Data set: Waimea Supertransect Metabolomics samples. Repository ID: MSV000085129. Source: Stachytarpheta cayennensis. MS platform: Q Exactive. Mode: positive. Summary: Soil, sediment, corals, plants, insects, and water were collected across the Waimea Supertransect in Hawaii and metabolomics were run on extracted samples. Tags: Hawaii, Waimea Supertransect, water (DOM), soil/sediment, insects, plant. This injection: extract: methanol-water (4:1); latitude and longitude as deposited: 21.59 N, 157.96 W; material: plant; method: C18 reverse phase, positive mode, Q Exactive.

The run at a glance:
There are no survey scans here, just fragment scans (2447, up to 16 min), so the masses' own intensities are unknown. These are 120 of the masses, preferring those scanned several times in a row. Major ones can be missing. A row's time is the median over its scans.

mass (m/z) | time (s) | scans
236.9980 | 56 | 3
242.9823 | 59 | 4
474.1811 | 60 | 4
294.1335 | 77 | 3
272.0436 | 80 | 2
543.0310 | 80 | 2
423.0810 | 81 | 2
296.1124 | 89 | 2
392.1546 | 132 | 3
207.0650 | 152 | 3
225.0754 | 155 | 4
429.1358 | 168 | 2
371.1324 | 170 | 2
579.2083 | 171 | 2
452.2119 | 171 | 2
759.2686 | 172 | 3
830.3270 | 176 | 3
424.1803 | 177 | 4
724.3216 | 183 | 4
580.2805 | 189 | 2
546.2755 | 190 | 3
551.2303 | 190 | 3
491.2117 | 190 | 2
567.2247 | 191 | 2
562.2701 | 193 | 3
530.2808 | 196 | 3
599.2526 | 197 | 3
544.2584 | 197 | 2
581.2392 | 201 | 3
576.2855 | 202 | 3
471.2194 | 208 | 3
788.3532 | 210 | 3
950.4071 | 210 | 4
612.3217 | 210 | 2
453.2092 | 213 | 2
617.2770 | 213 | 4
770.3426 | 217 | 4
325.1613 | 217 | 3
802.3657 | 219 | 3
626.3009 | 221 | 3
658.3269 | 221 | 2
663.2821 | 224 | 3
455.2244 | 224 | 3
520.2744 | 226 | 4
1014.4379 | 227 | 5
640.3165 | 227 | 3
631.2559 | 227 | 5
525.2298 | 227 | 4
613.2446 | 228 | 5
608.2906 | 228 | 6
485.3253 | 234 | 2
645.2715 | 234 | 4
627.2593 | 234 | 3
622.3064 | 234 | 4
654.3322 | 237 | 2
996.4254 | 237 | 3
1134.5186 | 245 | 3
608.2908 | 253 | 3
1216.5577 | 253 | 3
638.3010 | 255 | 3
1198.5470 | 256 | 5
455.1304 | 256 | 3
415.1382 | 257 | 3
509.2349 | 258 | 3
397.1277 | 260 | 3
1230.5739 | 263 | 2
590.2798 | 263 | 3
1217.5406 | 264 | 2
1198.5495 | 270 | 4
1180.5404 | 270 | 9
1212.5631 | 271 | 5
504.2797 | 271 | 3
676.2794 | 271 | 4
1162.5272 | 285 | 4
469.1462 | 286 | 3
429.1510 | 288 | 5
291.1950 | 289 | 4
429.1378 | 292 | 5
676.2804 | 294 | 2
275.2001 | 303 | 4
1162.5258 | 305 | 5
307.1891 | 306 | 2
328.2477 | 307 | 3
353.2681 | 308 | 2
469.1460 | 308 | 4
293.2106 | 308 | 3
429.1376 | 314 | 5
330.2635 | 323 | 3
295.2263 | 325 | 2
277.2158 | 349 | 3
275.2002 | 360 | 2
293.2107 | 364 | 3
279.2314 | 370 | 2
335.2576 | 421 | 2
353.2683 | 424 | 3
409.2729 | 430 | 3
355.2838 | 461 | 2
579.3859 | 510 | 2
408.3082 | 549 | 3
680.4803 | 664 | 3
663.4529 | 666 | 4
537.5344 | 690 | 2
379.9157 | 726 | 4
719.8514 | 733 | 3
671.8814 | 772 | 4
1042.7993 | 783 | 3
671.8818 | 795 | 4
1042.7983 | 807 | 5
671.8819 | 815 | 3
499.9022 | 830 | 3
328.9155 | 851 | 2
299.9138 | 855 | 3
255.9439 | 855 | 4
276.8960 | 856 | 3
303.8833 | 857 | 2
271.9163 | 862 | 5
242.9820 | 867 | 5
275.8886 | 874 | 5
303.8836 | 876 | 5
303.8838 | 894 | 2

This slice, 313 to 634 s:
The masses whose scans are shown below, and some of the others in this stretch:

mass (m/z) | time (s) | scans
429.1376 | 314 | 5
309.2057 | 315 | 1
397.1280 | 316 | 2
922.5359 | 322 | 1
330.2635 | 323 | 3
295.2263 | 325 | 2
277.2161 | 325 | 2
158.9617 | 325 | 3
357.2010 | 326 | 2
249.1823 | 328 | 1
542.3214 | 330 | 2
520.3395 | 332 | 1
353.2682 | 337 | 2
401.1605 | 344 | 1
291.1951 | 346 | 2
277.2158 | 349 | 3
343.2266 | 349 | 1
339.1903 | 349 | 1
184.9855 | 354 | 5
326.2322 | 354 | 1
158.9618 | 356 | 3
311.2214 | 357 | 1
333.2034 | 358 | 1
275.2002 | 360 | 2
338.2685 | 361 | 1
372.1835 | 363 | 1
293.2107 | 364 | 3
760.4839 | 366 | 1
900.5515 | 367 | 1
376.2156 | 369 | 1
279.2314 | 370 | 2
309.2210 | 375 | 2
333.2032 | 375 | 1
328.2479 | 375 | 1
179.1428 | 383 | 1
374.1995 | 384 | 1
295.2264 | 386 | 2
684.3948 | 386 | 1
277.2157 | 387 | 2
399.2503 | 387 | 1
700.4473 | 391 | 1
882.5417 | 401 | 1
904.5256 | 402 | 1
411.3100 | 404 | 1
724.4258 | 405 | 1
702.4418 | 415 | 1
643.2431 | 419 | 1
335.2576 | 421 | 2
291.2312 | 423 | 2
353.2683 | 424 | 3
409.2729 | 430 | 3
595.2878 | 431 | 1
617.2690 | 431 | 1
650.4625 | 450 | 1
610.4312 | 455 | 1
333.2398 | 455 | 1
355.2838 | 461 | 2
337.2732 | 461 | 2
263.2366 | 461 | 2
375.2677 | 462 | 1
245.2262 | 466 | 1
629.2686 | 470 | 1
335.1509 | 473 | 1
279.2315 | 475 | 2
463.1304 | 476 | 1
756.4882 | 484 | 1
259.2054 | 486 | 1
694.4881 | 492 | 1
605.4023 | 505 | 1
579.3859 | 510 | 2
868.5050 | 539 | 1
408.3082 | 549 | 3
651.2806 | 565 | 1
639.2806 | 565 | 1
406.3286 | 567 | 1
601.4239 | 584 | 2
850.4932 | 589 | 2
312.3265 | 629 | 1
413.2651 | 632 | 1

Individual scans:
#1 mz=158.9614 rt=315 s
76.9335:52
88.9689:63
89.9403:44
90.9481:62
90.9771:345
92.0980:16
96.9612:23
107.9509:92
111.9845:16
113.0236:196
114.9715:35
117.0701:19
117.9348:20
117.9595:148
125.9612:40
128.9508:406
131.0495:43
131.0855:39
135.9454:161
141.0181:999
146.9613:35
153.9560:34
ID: Reads as salt cluster ion. (p = 0.80)

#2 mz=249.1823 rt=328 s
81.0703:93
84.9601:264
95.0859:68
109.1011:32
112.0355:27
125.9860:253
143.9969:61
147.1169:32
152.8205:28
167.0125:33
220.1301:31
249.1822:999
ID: Composition C14H26NaO2+; not identified further. Another ion of the same compound would help confirm this.

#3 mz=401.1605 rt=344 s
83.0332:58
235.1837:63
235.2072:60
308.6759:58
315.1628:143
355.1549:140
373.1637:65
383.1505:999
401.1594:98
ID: Losses from the precursor: H2O to 383.1505, CH2O2 to 355.1549. Best ion formula, uncertain: C23H21N4O3+. (p = 0.54)

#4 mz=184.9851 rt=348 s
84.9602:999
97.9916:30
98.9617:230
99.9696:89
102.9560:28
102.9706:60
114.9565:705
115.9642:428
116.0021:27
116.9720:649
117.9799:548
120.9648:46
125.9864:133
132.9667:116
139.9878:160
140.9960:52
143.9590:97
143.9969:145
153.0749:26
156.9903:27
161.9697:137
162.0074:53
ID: Reads as inorganic or metal-containing ion. (p = 0.80)

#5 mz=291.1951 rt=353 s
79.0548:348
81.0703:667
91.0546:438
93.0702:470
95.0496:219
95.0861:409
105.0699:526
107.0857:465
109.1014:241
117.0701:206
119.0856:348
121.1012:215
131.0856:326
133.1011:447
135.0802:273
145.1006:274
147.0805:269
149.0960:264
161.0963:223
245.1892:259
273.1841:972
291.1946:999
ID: Losses from the precursor: H2O to 273.1841, CH2O2 to 245.1892. Composition C18H27O3+; not identified further. (p = 1.00)

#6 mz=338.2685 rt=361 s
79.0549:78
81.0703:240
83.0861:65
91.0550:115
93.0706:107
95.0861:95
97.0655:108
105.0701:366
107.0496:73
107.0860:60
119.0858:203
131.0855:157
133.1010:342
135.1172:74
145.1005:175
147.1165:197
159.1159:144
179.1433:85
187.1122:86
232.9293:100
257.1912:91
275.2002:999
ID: Composition C20H36NO3+; not identified further. (p = 1.00)

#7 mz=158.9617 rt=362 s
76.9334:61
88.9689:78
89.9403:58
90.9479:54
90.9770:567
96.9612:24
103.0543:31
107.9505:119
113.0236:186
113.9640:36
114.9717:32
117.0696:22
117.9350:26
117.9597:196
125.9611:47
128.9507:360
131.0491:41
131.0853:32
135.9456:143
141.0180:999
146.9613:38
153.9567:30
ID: Reads as salt cluster ion. (p = 0.80)

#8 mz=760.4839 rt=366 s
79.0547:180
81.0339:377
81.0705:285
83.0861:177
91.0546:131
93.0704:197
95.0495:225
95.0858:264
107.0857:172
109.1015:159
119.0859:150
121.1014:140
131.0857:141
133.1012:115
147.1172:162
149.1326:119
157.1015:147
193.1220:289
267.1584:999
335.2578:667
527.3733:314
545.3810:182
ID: Best ion formula, uncertain: C39H70NO13+. Another ion of the same compound would help confirm this. (p = 0.62)

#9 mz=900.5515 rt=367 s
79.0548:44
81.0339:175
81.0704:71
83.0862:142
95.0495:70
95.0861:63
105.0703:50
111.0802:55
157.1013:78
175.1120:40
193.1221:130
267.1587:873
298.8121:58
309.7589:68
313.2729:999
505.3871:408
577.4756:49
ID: By mass alone: 157.1013 C12H13+, 95.0861 C7H11+, 95.0495 C6H7O+, 81.0704 C6H9+, 81.0339 C5H5O+.

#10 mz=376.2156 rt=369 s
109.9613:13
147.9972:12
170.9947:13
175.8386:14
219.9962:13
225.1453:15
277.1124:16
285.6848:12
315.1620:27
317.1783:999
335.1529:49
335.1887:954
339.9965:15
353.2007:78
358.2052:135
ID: Losses from the precursor: H2O to 358.2052. Ranked ion formulas (unconfirmed): C18H34NO5S+, score 0.18.

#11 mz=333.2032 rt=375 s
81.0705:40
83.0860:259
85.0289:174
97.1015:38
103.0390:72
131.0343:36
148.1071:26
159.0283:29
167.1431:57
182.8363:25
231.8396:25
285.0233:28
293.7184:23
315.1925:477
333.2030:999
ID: Likely formula C18H30O4 ([M+Na]+, ion C18H30NaO4+). Another ion of the same compound would help confirm this. (p = 0.92)

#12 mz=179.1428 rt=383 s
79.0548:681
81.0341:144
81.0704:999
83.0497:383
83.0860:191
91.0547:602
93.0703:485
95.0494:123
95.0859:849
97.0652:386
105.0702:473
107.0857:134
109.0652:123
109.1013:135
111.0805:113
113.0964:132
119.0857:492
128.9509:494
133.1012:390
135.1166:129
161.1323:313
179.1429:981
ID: Composition C12H19O+; not identified further. (p = 1.00)

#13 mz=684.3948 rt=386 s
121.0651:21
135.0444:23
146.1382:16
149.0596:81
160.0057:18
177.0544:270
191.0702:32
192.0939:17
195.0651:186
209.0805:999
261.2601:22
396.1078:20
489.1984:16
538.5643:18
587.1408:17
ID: Ranked ion formulas (unconfirmed): C35H58NO12+, score 0.76. If right, neutral C35H54O12, [M+NH4]+.

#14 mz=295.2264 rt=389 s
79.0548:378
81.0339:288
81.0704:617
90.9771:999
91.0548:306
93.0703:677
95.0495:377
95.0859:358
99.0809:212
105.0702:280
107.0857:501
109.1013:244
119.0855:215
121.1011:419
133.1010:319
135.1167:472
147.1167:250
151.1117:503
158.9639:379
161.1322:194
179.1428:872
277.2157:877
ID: Losses from the precursor: H2O to 277.2157. Composition C18H31O3+; not identified further. (p = 1.00)

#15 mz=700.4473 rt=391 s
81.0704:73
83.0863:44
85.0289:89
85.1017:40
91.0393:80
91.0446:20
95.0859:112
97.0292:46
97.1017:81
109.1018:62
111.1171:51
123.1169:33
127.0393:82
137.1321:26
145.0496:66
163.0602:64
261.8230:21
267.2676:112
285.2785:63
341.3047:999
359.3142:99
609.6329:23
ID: Best ion formula, uncertain: C33H66NO14+.

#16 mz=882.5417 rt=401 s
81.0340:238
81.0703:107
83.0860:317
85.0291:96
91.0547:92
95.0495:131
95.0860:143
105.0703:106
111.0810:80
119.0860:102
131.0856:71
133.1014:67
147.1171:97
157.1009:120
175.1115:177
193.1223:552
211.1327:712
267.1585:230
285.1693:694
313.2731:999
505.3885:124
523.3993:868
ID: Likely formula C43H76O17 ([M+NH4]+, ion C43H80NO17+). (p = 0.81)

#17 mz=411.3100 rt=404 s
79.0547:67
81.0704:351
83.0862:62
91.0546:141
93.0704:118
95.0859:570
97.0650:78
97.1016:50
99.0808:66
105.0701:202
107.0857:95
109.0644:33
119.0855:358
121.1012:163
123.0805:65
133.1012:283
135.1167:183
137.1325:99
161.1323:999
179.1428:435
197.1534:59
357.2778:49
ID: Likely formula C24H42O5 ([M+H]+, ion C24H43O5+). (p = 0.75)

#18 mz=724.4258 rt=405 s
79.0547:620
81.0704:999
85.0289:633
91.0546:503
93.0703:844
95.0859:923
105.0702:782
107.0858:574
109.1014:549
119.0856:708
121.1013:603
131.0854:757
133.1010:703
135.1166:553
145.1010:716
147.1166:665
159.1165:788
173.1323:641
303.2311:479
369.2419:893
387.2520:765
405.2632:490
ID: Best ion formula, uncertain: C38H62NO12+. (p = 0.70)

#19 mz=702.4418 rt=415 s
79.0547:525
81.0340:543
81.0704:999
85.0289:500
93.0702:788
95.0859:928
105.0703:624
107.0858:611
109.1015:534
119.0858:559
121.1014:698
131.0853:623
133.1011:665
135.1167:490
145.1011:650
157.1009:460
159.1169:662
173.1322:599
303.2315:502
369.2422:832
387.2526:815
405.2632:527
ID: Likely formula C36H60O12 ([M+NH4]+, ion C36H64NO12+). (p = 0.96).
Possible structures for C36H60O12 [M+NH4]+ (probability): CC(CC(O)C(O)C(C)(C)O)C1CCC2(C)C3CCC4C(C)(C(=O)OC5OC(CO)C(O)C(O)C5O)C(O)CC(O)C45CC35CCC12C (10%) | CC(C(O)CC(O)C(C)(C)O)C1CCC2(C)C3CCC4C(C)(C(=O)OC5OC(CO)C(O)C(O)C5O)C(O)CC(O)C45CC35CCC12C (3%) | none of these (87%)

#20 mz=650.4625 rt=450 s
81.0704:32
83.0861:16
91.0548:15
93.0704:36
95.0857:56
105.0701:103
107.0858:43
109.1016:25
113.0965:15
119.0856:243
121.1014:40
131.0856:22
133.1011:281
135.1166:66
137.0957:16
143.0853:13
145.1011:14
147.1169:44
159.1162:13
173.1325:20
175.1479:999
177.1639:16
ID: Likely formula C37H60O8 ([M+NH4]+, ion C37H64NO8+). (p = 0.78)

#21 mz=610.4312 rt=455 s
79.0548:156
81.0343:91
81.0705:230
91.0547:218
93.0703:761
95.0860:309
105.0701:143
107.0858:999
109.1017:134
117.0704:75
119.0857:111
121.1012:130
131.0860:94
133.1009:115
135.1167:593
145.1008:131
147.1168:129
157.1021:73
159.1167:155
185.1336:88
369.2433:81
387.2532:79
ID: Likely formula C34H56O8 ([M+NH4]+, ion C34H60NO8+). (p = 0.86)

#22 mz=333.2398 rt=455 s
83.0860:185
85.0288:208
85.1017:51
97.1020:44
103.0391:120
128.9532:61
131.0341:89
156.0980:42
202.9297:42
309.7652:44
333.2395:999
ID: By mass alone: 131.0341 C5H7O4+, 103.0391 C4H7O3+, 85.1017 C6H13+, 85.0288 C4H5O2+, 83.0860 C6H11+. Ranked ion formulas (unconfirmed): C19H34NaO3+, score 0.10.

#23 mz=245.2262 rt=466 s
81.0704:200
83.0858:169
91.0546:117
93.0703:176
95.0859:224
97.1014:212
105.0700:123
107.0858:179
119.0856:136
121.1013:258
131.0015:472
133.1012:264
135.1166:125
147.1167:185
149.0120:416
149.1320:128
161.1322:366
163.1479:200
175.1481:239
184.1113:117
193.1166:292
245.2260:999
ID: Composition C18H29+; not identified further. (p = 1.00).
Possible structures for C18H30O [M+H-H2O]+ (probability): octadeca-7,9,12,15-tetraen-6-ol, CCC=CCC=CCC=CC=CC(O)CCCCC (15%) | octadeca-4,6,9,12-tetraen-3-ol, CCCCCC=CCC=CCC=CC=CC(O)CC (5%) | octadeca-3,5,9,12-tetraen-7-ol, CCC=CC=CC(O)CC=CCC=CCCCCC (5%) | none of these (75%)

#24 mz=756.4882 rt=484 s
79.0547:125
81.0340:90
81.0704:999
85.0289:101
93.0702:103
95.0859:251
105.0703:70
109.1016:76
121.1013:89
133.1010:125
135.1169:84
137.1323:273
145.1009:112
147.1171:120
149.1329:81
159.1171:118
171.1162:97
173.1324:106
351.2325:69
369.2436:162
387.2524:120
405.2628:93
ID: Likely formula C40H66O12 ([M+NH4]+, ion C40H70NO12+). (p = 0.92)

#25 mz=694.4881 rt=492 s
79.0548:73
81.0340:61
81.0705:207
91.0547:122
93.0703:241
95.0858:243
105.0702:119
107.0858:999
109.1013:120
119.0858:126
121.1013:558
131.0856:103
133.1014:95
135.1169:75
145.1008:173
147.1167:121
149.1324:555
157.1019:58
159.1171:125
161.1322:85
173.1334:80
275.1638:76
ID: Best ion formula, uncertain: C39H68NO9+. (p = 0.53)

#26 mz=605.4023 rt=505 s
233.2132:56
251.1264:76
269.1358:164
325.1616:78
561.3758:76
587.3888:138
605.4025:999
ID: Best ion formula, uncertain: C30H62KO9+. Another ion of the same compound would help confirm this.

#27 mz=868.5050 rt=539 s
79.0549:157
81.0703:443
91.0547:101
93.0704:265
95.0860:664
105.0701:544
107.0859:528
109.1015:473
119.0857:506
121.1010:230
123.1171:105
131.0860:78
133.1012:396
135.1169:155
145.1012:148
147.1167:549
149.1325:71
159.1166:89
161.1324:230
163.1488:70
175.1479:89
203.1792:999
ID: Composition C45H74NO15+; not identified further. (p = 0.98)

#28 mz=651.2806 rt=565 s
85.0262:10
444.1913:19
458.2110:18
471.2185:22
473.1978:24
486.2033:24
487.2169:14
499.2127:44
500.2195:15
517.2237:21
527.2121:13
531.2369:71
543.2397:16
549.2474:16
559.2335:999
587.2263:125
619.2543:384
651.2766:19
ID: Likely formula C37H38N4O7 ([M+H]+, ion C37H39N4O7+). (p = 0.93). Likely class: Tetrapyrroles and derivatives.
Possible structures for C37H38N4O7 [M+H]+ (probability): Petasiphyll A, C=Cc1c(C)c2cc3nc(c4c5[nH]c(cc6nc(cc1[nH]2)C(C=O)=C6CC)c(C)c5C(=O)C4(OC)C(=O)OC)C(CCC(=O)OC)C3C (13%) | C=Cc1c(C)c2cc3nc(c(C(=O)C(=O)OC)c4nc(cc5[nH]c(cc1[nH]2)c(C)c5CC)C(C)=C4C(=O)OC)C(CCC(=O)OC)=C3C (in silico) (5%) | none of these (82%)

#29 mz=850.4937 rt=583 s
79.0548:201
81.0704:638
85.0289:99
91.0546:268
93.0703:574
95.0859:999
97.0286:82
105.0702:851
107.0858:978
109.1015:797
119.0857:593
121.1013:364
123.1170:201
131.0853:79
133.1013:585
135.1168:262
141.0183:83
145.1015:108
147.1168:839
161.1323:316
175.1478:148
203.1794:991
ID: Best ion formula, uncertain: C45H72NO14+. (p = 0.69)

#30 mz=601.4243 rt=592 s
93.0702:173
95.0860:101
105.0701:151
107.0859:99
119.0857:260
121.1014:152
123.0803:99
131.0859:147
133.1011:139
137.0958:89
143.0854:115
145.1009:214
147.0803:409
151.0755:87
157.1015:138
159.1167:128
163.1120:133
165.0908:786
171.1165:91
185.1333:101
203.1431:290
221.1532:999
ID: Composition C40H57O4+; not identified further. (p = 1.00) Likely class: Prenol lipids.

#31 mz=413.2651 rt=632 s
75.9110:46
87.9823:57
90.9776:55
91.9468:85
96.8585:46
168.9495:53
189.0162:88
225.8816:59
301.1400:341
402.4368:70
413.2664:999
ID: Best ion formula, uncertain: C24H38NaO4+.

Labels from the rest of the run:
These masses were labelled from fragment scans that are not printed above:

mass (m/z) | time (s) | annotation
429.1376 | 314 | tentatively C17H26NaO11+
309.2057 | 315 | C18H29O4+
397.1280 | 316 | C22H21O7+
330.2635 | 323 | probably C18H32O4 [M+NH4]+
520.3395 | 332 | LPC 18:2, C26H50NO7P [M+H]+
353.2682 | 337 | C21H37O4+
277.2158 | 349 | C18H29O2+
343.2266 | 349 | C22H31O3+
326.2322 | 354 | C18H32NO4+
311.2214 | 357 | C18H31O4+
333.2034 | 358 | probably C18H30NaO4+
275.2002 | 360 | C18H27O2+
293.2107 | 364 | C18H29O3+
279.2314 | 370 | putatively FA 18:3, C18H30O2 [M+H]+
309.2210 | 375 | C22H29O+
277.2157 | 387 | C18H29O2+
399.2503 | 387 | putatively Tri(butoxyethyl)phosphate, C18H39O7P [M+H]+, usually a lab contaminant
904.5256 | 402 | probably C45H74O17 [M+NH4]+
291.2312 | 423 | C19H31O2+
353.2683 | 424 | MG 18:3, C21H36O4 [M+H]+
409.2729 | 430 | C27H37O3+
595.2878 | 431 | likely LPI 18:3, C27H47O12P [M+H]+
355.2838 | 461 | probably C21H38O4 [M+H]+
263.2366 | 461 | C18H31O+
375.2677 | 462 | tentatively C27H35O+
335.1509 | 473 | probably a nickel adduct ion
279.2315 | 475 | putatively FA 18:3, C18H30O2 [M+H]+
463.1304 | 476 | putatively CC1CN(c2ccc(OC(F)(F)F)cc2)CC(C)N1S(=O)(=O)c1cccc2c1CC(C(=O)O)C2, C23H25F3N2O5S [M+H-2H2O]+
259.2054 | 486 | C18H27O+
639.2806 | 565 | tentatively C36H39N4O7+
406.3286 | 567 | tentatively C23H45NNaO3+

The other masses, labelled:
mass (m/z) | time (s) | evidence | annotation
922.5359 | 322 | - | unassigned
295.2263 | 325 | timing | probably [M+H-H2O]+ of the molecule that gives 330.2635 (C18H32O4)
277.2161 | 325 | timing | probably [M+H-2H2O]+ of the molecule that gives 330.2635 (C18H32O4)
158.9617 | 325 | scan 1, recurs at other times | probably a salt cluster ion (perhaps background, or a peak's tail)
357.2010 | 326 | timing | probably [M+2Na-H]+ of the molecule that gives 330.2635 (C18H32O4)
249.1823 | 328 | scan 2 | probably C14H26NaO2+
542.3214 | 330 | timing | probably [M+Na]+ of the molecule that gives 520.3395 (LPC 18:2)
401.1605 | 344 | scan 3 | tentatively C23H21N4O3+
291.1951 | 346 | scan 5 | C18H27O3+
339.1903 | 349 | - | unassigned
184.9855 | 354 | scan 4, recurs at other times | probably an inorganic or metal-containing ion (perhaps background, or a peak's tail)
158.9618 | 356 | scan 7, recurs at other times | probably a salt cluster ion (perhaps background, or a peak's tail)
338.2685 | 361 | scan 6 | C20H36NO3+
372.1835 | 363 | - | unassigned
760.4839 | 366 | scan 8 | tentatively C39H70NO13+
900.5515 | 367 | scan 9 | unassigned
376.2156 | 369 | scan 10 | unassigned
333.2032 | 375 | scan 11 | probably C18H30O4 [M+Na]+
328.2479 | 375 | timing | probably [M+NH4]+ of the molecule that gives 333.2032 (C18H30O4)
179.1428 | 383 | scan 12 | C12H19O+
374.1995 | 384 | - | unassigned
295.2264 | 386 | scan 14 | C18H31O3+
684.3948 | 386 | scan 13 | unassigned
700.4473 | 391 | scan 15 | tentatively C33H66NO14+
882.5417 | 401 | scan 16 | probably C43H76O17 [M+NH4]+
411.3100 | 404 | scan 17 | probably C24H42O5 [M+H]+
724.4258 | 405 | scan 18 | tentatively C38H62NO12+
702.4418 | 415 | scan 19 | probably C36H60O12 [M+NH4]+
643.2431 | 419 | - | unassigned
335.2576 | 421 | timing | probably [M+H-H2O]+ of the molecule that gives 353.2683 (MG 18:3)
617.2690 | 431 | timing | probably [M+Na]+ of the molecule that gives 595.2878 (likely LPI 18:3)
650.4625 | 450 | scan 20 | probably C37H60O8 [M+NH4]+
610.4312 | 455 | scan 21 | probably C34H56O8 [M+NH4]+
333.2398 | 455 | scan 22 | unassigned
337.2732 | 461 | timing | probably [M+H-H2O]+ of the molecule that gives 355.2838 (C21H38O4)
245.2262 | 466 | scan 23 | C18H29+
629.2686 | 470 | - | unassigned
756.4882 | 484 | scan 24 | probably C40H66O12 [M+NH4]+
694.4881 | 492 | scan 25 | tentatively C39H68NO9+
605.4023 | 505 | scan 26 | tentatively C30H62KO9+
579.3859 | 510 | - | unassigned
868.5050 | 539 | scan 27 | C45H74NO15+
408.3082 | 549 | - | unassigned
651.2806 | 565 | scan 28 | probably C37H38N4O7 [M+H]+
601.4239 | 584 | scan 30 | C40H57O4+
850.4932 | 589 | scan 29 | tentatively C45H72NO14+
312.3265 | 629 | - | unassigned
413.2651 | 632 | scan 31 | tentatively C24H38NaO4+

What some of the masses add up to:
- At 323 s, 4 masses probably come from one molecule, C18H32O4: 330.2635 [M+NH4]+, 295.2263 [M+H-H2O]+, 277.2161 [M+H-2H2O]+ and 357.2010 [M+2Na-H]+.
- At 332 s, 2 masses probably come from one molecule, LPC 18:2 (C26H50NO7P): 520.3395 [M+H]+ and 542.3214 [M+Na]+.
- At 375 s, 2 masses probably come from one molecule, C18H30O4: 333.2032 [M+Na]+ and 328.2479 [M+NH4]+.
- At 424 s, 2 masses probably come from one molecule, MG 18:3 (C21H36O4): 353.2683 [M+H]+ and 335.2576 [M+H-H2O]+.
- At 431 s, 2 masses probably come from one molecule, likely LPI 18:3 (C27H47O12P): 595.2878 [M+H]+ and 617.2690 [M+Na]+.
- At 461 s, 2 masses probably come from one molecule, C21H38O4: 355.2838 [M+H]+ and 337.2732 [M+H-H2O]+.